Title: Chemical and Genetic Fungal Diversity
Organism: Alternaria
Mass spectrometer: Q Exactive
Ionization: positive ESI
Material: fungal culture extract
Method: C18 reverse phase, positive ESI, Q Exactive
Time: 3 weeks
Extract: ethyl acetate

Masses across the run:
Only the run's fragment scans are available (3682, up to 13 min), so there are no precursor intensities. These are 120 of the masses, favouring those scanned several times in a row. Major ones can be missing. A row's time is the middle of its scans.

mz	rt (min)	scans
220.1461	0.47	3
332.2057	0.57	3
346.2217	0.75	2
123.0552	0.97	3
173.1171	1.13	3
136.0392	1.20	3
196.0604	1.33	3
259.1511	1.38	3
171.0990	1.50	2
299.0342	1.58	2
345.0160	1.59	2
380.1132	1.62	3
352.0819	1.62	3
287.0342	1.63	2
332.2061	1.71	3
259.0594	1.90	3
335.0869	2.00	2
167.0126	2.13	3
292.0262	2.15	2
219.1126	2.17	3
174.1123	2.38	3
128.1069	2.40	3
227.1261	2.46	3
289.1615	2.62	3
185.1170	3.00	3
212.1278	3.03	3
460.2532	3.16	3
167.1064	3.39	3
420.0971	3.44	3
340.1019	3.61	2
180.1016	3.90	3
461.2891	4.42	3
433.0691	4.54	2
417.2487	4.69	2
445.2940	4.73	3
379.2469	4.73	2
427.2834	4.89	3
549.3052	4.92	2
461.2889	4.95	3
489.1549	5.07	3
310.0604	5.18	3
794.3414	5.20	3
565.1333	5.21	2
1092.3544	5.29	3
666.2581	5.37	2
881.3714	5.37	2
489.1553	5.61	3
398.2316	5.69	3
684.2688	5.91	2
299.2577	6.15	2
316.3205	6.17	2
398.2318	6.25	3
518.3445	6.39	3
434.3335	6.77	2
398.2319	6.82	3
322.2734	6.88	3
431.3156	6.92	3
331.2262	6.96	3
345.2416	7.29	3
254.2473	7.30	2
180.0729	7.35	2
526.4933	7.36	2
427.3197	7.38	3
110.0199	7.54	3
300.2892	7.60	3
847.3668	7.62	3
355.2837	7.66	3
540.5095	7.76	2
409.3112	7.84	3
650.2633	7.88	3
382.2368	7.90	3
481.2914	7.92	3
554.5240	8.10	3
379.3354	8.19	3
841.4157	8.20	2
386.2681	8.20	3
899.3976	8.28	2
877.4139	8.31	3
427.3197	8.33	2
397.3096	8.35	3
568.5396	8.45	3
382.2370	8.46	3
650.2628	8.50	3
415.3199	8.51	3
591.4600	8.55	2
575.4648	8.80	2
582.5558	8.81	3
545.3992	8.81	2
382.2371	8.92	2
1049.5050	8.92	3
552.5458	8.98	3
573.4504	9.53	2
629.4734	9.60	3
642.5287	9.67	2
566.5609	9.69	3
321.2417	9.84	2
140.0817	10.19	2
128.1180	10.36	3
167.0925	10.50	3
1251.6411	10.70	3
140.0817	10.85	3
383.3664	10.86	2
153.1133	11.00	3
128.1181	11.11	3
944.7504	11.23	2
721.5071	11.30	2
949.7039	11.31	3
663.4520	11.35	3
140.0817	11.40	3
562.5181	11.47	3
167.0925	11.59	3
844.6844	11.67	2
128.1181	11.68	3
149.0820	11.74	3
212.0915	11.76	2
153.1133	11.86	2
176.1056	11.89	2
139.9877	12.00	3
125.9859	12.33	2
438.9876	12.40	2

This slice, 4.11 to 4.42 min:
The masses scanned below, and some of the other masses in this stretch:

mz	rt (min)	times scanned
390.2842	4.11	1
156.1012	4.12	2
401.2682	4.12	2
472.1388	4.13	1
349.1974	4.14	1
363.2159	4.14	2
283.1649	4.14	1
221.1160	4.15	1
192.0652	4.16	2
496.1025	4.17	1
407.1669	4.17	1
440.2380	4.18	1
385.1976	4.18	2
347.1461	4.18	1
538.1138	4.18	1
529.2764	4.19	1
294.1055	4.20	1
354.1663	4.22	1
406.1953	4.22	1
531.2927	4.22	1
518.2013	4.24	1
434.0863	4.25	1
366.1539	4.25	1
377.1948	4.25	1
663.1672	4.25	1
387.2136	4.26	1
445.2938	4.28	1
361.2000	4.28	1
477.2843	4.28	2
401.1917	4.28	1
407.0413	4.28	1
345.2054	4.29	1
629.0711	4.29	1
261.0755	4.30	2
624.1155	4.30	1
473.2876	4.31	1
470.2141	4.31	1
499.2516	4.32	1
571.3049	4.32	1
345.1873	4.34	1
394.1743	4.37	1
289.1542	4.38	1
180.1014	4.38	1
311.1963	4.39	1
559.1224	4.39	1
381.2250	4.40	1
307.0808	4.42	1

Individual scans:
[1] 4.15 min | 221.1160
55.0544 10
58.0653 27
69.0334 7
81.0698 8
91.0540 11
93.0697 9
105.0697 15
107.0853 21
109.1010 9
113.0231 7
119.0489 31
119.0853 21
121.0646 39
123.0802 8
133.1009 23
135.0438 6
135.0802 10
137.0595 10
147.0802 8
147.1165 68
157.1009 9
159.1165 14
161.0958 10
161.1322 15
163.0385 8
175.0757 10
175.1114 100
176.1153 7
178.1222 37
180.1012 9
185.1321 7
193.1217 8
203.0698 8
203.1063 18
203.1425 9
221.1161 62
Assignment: Likely formula C13H16O3 ([M+H]+, ion C13H17O3+).
Peak formulas, by exact mass: 221.1161 = C13H17O3+ (precursor); 203.1063 = C13H15O2+; 193.1217 = C12H17O2+; 175.1114 = C12H15O+; 175.0757 = C11H11O2+; 163.0385 = C9H7O3+; 161.0958 = C11H13O+; 159.1165 = C12H15+; 157.1009 = C12H13+; 147.1165 = C11H15+; 147.0802 = C10H11O+; 137.0595 = C8H9O2+; 135.0802 = C9H11O+; 135.0438 = C8H7O2+; 133.1009 = C10H13+; 123.0802 = C8H11O+; 121.0646 = C8H9O+; 119.0853 = C9H11+; 119.0489 = C8H7O+; 113.0231 = C5H5O3+; 109.1010 = C8H13+; 107.0853 = C8H11+; 105.0697 = C8H9+; 93.0697 = C7H9+; 91.0540 = C7H7+; 81.0698 = C6H9+; 69.0334 = C4H5O+; 55.0544 = C4H7+

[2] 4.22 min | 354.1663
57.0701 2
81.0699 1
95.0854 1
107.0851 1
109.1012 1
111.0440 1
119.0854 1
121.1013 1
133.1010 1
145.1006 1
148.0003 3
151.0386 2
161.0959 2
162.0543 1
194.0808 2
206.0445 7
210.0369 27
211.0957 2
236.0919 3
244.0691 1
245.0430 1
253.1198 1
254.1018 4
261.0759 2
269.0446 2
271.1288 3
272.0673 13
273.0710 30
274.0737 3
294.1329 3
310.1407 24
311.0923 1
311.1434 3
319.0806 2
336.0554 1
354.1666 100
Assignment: Likely formula C19H25NO4 ([M+Na]+, ion C19H25NNaO4+).

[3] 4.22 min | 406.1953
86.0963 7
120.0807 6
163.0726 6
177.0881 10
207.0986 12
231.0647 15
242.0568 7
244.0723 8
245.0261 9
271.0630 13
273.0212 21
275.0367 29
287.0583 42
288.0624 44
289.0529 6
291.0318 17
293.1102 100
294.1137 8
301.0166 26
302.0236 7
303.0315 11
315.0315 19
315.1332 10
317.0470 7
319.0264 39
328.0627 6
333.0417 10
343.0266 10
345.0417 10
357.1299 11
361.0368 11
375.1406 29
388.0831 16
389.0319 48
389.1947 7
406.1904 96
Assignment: Losses from the precursor: C3H9NO2 to 315.1332. By mass alone: 120.0807 C8H10N+, 86.0963 C5H12N+. No formula scored well. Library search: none.

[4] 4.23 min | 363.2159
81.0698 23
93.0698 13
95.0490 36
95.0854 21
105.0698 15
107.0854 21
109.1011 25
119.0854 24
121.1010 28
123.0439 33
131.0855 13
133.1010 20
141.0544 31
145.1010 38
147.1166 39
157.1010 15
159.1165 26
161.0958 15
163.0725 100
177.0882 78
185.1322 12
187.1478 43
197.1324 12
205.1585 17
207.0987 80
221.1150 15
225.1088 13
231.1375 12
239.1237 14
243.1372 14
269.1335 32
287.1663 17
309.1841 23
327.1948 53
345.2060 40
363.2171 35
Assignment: Likely formula C21H30O5 ([M+H]+, ion C21H31O5+).
Peak formulas, by exact mass: 363.2171 = C21H31O5+ (precursor); 345.2060 = C21H29O4+; 327.1948 = C21H27O3+; 309.1841 = C21H25O2+; 243.1372 = C16H19O2+; 231.1375 = C15H19O2+; 205.1585 = C14H21O+; 197.1324 = C15H17+; 187.1478 = C14H19+; 185.1322 = C14H17+; 161.0958 = C11H13O+; 159.1165 = C12H15+; 157.1010 = C12H13+; 147.1166 = C11H15+; 145.1010 = C11H13+; 141.0544 = C7H9O3+; 133.1010 = C10H13+; 131.0855 = C10H11+; 123.0439 = C7H7O2+; 119.0854 = C9H11+; 109.1011 = C8H13+; 107.0854 = C8H11+; 105.0698 = C8H9+; 95.0854 = C7H11+; 95.0490 = C6H7O+; 93.0698 = C7H9+; 81.0698 = C6H9+

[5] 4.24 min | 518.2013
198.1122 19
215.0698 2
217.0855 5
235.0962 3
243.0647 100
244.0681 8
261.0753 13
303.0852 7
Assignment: Best ion formula, uncertain: C26H32NO10+. This ion alone may not settle the call.
Peak formulas, by exact mass: 303.0852 = C16H15O6+; 261.0753 = C14H13O5+; 243.0647 = C14H11O4+; 217.0855 = C13H13O3+; 198.1122 = C10H16NO3+

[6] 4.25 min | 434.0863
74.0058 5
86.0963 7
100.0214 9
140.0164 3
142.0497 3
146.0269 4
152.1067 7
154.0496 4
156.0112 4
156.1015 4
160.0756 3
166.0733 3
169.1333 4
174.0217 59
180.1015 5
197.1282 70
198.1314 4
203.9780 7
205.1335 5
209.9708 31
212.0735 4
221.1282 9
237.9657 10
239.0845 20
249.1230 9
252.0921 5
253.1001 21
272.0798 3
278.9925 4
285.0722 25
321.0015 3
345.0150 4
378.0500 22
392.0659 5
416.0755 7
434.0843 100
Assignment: Losses from the precursor: H2O to 416.0755. By mass alone: 169.1333 C9H17N2O+, 156.1015 C8H14NO2+, 154.0496 C7H8NO3+, 152.1067 C9H14NO+, 86.0963 C5H12N+. No formula scored well. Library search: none.

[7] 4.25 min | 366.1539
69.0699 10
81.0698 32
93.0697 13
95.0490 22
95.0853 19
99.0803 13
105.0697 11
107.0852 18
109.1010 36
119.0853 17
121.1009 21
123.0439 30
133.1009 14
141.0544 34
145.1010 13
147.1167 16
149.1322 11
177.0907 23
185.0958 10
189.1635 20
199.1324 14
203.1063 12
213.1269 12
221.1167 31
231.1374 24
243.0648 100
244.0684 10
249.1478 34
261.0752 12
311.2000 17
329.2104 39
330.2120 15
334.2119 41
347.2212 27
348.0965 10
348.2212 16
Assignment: Best ion formula, uncertain: C18H24NO7+.
Peak formulas, by exact mass: 261.0752 = C14H13O5+; 249.1478 = C15H21O3+; 231.1374 = C15H19O2+; 221.1167 = C13H17O3+; 213.1269 = C15H17O+; 203.1063 = C13H15O2+; 199.1324 = C11H19O3+; 189.1635 = C14H21+; 185.0958 = C13H13O+; 177.0907 = C11H13O2+; 149.1322 = C11H17+; 147.1167 = C11H15+; 145.1010 = C11H13+; 141.0544 = C7H9O3+; 133.1009 = C10H13+; 123.0439 = C7H7O2+; 119.0853 = C9H11+; 109.1010 = C8H13+; 107.0852 = C8H11+; 105.0697 = C8H9+; 99.0803 = C6H11O+; 95.0853 = C7H11+; 95.0490 = C6H7O+; 93.0697 = C7H9+; 81.0698 = C6H9+; 69.0699 = C5H9+

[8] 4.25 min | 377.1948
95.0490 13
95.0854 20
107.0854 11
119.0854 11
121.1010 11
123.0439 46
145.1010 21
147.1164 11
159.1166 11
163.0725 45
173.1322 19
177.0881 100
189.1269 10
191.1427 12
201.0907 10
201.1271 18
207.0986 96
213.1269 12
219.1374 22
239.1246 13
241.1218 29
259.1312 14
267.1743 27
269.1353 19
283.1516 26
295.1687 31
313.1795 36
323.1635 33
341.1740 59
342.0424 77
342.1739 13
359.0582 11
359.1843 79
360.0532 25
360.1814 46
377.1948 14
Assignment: Likely formula C21H28O6 ([M+H]+, ion C21H29O6+). This scan alone may not settle the call.
Peak formulas, by exact mass: 377.1948 = C21H29O6+ (precursor); 359.1843 = C21H27O5+; 341.1740 = C21H25O4+; 323.1635 = C21H23O3+; 313.1795 = C20H25O3+; 295.1687 = C20H23O2+; 267.1743 = C19H23O+; 241.1218 = C16H17O2+; 219.1374 = C14H19O2+; 213.1269 = C15H17O+; 201.1271 = C14H17O+; 201.0907 = C13H13O2+; 191.1427 = C13H19O+; 189.1269 = C13H17O+; 173.1322 = C13H17+; 159.1166 = C12H15+; 147.1164 = C11H15+; 145.1010 = C11H13+; 123.0439 = C7H7O2+; 119.0854 = C9H11+; 107.0854 = C8H11+; 95.0854 = C7H11+; 95.0490 = C6H7O+

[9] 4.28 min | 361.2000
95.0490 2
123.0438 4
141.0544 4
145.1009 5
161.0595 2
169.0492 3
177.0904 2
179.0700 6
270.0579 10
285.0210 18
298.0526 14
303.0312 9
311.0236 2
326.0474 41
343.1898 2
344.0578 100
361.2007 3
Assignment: Composition C21H29O5+; not identified further. This scan alone may not settle the call. Much of the strong signal is not assigned to this ion.

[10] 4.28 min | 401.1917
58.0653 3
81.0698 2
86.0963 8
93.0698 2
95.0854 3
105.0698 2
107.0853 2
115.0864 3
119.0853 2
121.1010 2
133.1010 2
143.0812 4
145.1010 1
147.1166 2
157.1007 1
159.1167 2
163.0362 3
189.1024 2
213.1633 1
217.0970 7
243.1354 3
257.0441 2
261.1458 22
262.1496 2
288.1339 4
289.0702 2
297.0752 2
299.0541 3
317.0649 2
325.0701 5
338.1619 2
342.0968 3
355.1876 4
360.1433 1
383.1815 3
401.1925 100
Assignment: Losses from the precursor: H2O to 383.1815, CH2O2 to 355.1876. By mass alone: 159.1167 C12H15+, 157.1007 C12H13+, 147.1166 C11H15+, 145.1010 C11H13+, 143.0812 C6H11N2O2+, 133.1010 C10H13+, 119.0853 C9H11+, 115.0864 C5H11N2O+, 107.0853 C8H11+, 105.0698 C8H9+, 95.0854 C7H11+, 93.0698 C7H9+, 86.0963 C5H12N+, 81.0698 C6H9+, 58.0653 C3H8N+. Candidate ion formulas, none certain: C19H25N6O4+ 0.09. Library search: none.

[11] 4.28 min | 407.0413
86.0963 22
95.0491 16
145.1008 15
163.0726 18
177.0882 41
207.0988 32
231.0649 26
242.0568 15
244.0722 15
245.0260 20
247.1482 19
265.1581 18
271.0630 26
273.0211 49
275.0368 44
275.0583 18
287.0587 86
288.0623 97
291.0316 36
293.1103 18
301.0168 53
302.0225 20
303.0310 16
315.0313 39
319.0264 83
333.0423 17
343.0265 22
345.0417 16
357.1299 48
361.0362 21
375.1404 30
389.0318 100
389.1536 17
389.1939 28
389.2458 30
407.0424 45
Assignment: Losses from the precursor: H2O to 389.0318, CH2O2 to 361.0362, CH2O2 + H2O to 343.0265, C2H2O3 to 333.0423. By mass alone: 145.1008 C11H13+, 95.0491 C6H7O+, 86.0963 C5H12N+. No formula scored well. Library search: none.

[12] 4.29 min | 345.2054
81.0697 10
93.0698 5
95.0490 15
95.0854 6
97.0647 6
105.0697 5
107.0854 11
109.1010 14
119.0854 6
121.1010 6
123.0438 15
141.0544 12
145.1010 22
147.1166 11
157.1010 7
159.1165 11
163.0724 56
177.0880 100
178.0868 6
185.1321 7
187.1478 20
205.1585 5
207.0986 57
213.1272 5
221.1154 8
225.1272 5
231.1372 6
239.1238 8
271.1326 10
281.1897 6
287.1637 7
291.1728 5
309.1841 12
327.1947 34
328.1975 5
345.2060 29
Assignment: Composition C21H29O4+; not identified further.

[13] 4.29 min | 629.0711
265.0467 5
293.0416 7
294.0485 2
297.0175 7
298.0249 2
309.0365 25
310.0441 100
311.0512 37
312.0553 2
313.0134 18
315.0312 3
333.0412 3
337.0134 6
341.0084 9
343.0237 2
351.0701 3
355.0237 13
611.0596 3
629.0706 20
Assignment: Best ion formula, uncertain: C30H22NaO12S+.
Peak formulas, by exact mass: 629.0706 = C30H22NaO12S+ (precursor); 265.0467 = C14H10NaO4+

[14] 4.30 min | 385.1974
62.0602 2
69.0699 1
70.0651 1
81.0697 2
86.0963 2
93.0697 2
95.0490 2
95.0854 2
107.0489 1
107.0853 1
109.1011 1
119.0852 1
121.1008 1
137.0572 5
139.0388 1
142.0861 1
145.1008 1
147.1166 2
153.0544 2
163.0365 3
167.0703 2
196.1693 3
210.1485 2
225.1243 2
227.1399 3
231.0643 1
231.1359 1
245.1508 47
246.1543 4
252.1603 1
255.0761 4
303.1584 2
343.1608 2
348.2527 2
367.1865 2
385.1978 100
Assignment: Appears at about the same time as scan 4, and the two masses fit one molecule, C21H30O5, as [M+H]+ there and [M+Na]+ here. So this ion is probably C21H30NaO5+.
Peak formulas, by exact mass: 385.1978 = C21H30NaO5+ (precursor); 367.1865 = C21H28NaO4+; 245.1508 = C14H22NaO2+; 227.1399 = C14H20NaO+; 225.1243 = C14H18NaO+; 163.0365 = C7H8NaO3+; 153.0544 = C8H9O3+; 137.0572 = C6H10NaO2+; 95.0490 = C6H7O+

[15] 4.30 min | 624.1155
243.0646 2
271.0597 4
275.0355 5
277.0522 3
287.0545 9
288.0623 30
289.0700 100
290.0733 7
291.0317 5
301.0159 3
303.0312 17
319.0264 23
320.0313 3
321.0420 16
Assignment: Likely formula C30H22O12S ([M+NH4]+, ion C30H26NO12S+).
Peak formulas, by exact mass: 321.0420 = C15H13O6S+; 319.0264 = C15H11O6S+; 303.0312 = C15H11O5S+; 291.0317 = C14H11O5S+; 289.0700 = C15H13O6+; 288.0623 = C15H12O6+•; 287.0545 = C15H11O6+; 271.0597 = C15H11O5+

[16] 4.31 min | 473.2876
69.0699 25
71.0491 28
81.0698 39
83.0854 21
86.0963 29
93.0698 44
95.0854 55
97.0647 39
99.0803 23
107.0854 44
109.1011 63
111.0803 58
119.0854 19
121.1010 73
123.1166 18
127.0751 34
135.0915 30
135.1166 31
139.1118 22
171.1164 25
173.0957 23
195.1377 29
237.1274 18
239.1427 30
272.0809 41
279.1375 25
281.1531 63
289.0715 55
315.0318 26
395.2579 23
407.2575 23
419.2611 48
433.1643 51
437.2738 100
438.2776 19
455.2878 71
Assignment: By mass alone: 171.1164 C13H15+, 139.1118 C9H15O+, 135.1166 C10H15+, 135.0915 C8H11N2+, 127.0751 C7H11O2+, 123.1166 C9H15+, 119.0854 C9H11+, 111.0803 C7H11O+, 109.1011 C8H13+, 107.0854 C8H11+, 99.0803 C6H11O+, 97.0647 C6H9O+, 95.0854 C7H11+, 93.0698 C7H9+, 86.0963 C5H12N+, 83.0854 C6H11+, 81.0698 C6H9+, 71.0491 C4H7O+, 69.0699 C5H9+. No formula scored well. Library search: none.

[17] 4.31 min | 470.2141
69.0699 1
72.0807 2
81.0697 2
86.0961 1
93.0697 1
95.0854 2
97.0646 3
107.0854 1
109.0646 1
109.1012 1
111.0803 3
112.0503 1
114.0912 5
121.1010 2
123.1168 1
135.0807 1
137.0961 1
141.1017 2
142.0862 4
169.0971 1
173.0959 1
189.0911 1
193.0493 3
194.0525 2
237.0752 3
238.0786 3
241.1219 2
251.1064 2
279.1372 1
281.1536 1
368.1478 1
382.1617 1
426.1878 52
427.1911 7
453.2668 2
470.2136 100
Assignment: Best ion formula, uncertain: C24H33NNaO7+. This scan alone may not settle the call.
Peak formulas, by exact mass: 470.2136 = C24H33NNaO7+ (precursor); 426.1878 = C22H29NNaO6+; 237.0752 = C12H13O5+; 193.0493 = C10H9O4+; 142.0862 = C7H12NO2+; 114.0912 = C6H12NO+; 111.0803 = C7H11O+; 97.0646 = C6H9O+

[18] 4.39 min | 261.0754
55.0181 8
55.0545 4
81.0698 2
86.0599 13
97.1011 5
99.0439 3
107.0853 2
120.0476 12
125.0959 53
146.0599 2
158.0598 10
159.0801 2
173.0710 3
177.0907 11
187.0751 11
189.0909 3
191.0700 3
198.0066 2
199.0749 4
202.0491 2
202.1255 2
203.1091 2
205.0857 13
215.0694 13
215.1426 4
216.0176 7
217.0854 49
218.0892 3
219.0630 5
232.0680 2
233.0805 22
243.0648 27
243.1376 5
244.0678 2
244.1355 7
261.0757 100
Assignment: Composition C14H13O5+; not identified further.
Peak formulas, by exact mass: 261.0757 = C14H13O5+ (precursor); 243.0648 = C14H11O4+; 233.0805 = C13H13O4+; 217.0854 = C13H13O3+; 215.0694 = C13H11O3+; 205.0857 = C12H13O3+; 199.0749 = C13H11O2+; 191.0700 = C11H11O3+; 189.0909 = C12H13O2+; 187.0751 = C12H11O2+; 177.0907 = C11H13O2+; 159.0801 = C11H11O+; 99.0439 = C5H7O2+; 81.0698 = C6H9+; 55.0545 = C4H7+; 55.0181 = C3H3O+

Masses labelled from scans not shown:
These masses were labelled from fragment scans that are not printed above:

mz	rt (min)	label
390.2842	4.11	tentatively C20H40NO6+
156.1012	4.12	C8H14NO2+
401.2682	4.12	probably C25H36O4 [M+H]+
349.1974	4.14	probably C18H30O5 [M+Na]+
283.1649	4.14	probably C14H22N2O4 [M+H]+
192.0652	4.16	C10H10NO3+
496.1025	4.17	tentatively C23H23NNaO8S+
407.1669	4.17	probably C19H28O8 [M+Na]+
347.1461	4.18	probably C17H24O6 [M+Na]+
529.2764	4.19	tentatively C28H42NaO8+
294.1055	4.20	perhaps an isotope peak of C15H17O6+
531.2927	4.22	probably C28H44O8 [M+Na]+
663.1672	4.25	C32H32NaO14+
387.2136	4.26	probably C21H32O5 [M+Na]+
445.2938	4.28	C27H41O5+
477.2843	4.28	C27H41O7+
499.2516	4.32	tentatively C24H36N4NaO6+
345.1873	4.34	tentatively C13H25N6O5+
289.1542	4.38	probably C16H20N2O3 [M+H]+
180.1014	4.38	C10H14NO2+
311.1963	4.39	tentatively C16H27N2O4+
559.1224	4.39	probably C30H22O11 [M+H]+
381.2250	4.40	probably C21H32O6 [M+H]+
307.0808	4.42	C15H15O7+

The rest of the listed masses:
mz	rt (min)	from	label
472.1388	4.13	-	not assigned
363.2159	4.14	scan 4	probably C21H30O5 [M+H]+
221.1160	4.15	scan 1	probably C13H16O3 [M+H]+
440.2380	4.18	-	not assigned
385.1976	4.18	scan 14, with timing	probably [M+Na]+ of the molecule that gives 363.2159 (C21H30O5)
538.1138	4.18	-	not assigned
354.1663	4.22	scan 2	probably C19H25NO4 [M+Na]+
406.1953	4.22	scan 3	not assigned
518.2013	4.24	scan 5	tentatively C26H32NO10+
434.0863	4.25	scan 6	not assigned
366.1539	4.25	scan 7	tentatively C18H24NO7+
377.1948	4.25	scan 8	probably C21H28O6 [M+H]+
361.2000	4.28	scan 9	probably C21H29O5+ (the spectrum may be mixed)
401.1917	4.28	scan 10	not assigned
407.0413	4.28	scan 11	not assigned
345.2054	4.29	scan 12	probably C21H29O4+
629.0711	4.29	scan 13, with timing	probably [M+Na]+ of the molecule that gives 624.1155 (C30H22O12S)
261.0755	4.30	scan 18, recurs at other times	C14H13O5+ (perhaps background, or a peak's tail)
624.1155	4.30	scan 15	probably C30H22O12S [M+NH4]+
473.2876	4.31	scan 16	not assigned
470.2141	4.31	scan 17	tentatively C24H33NNaO7+
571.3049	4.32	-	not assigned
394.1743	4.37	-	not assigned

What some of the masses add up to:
- At 4.14 min, 2 masses probably come from one molecule, C21H30O5: 363.2159 [M+H]+ and 385.1976 [M+Na]+.
- At 4.30 min, 2 masses probably come from one molecule, C30H22O12S: 624.1155 [M+NH4]+ and 629.0711 [M+Na]+.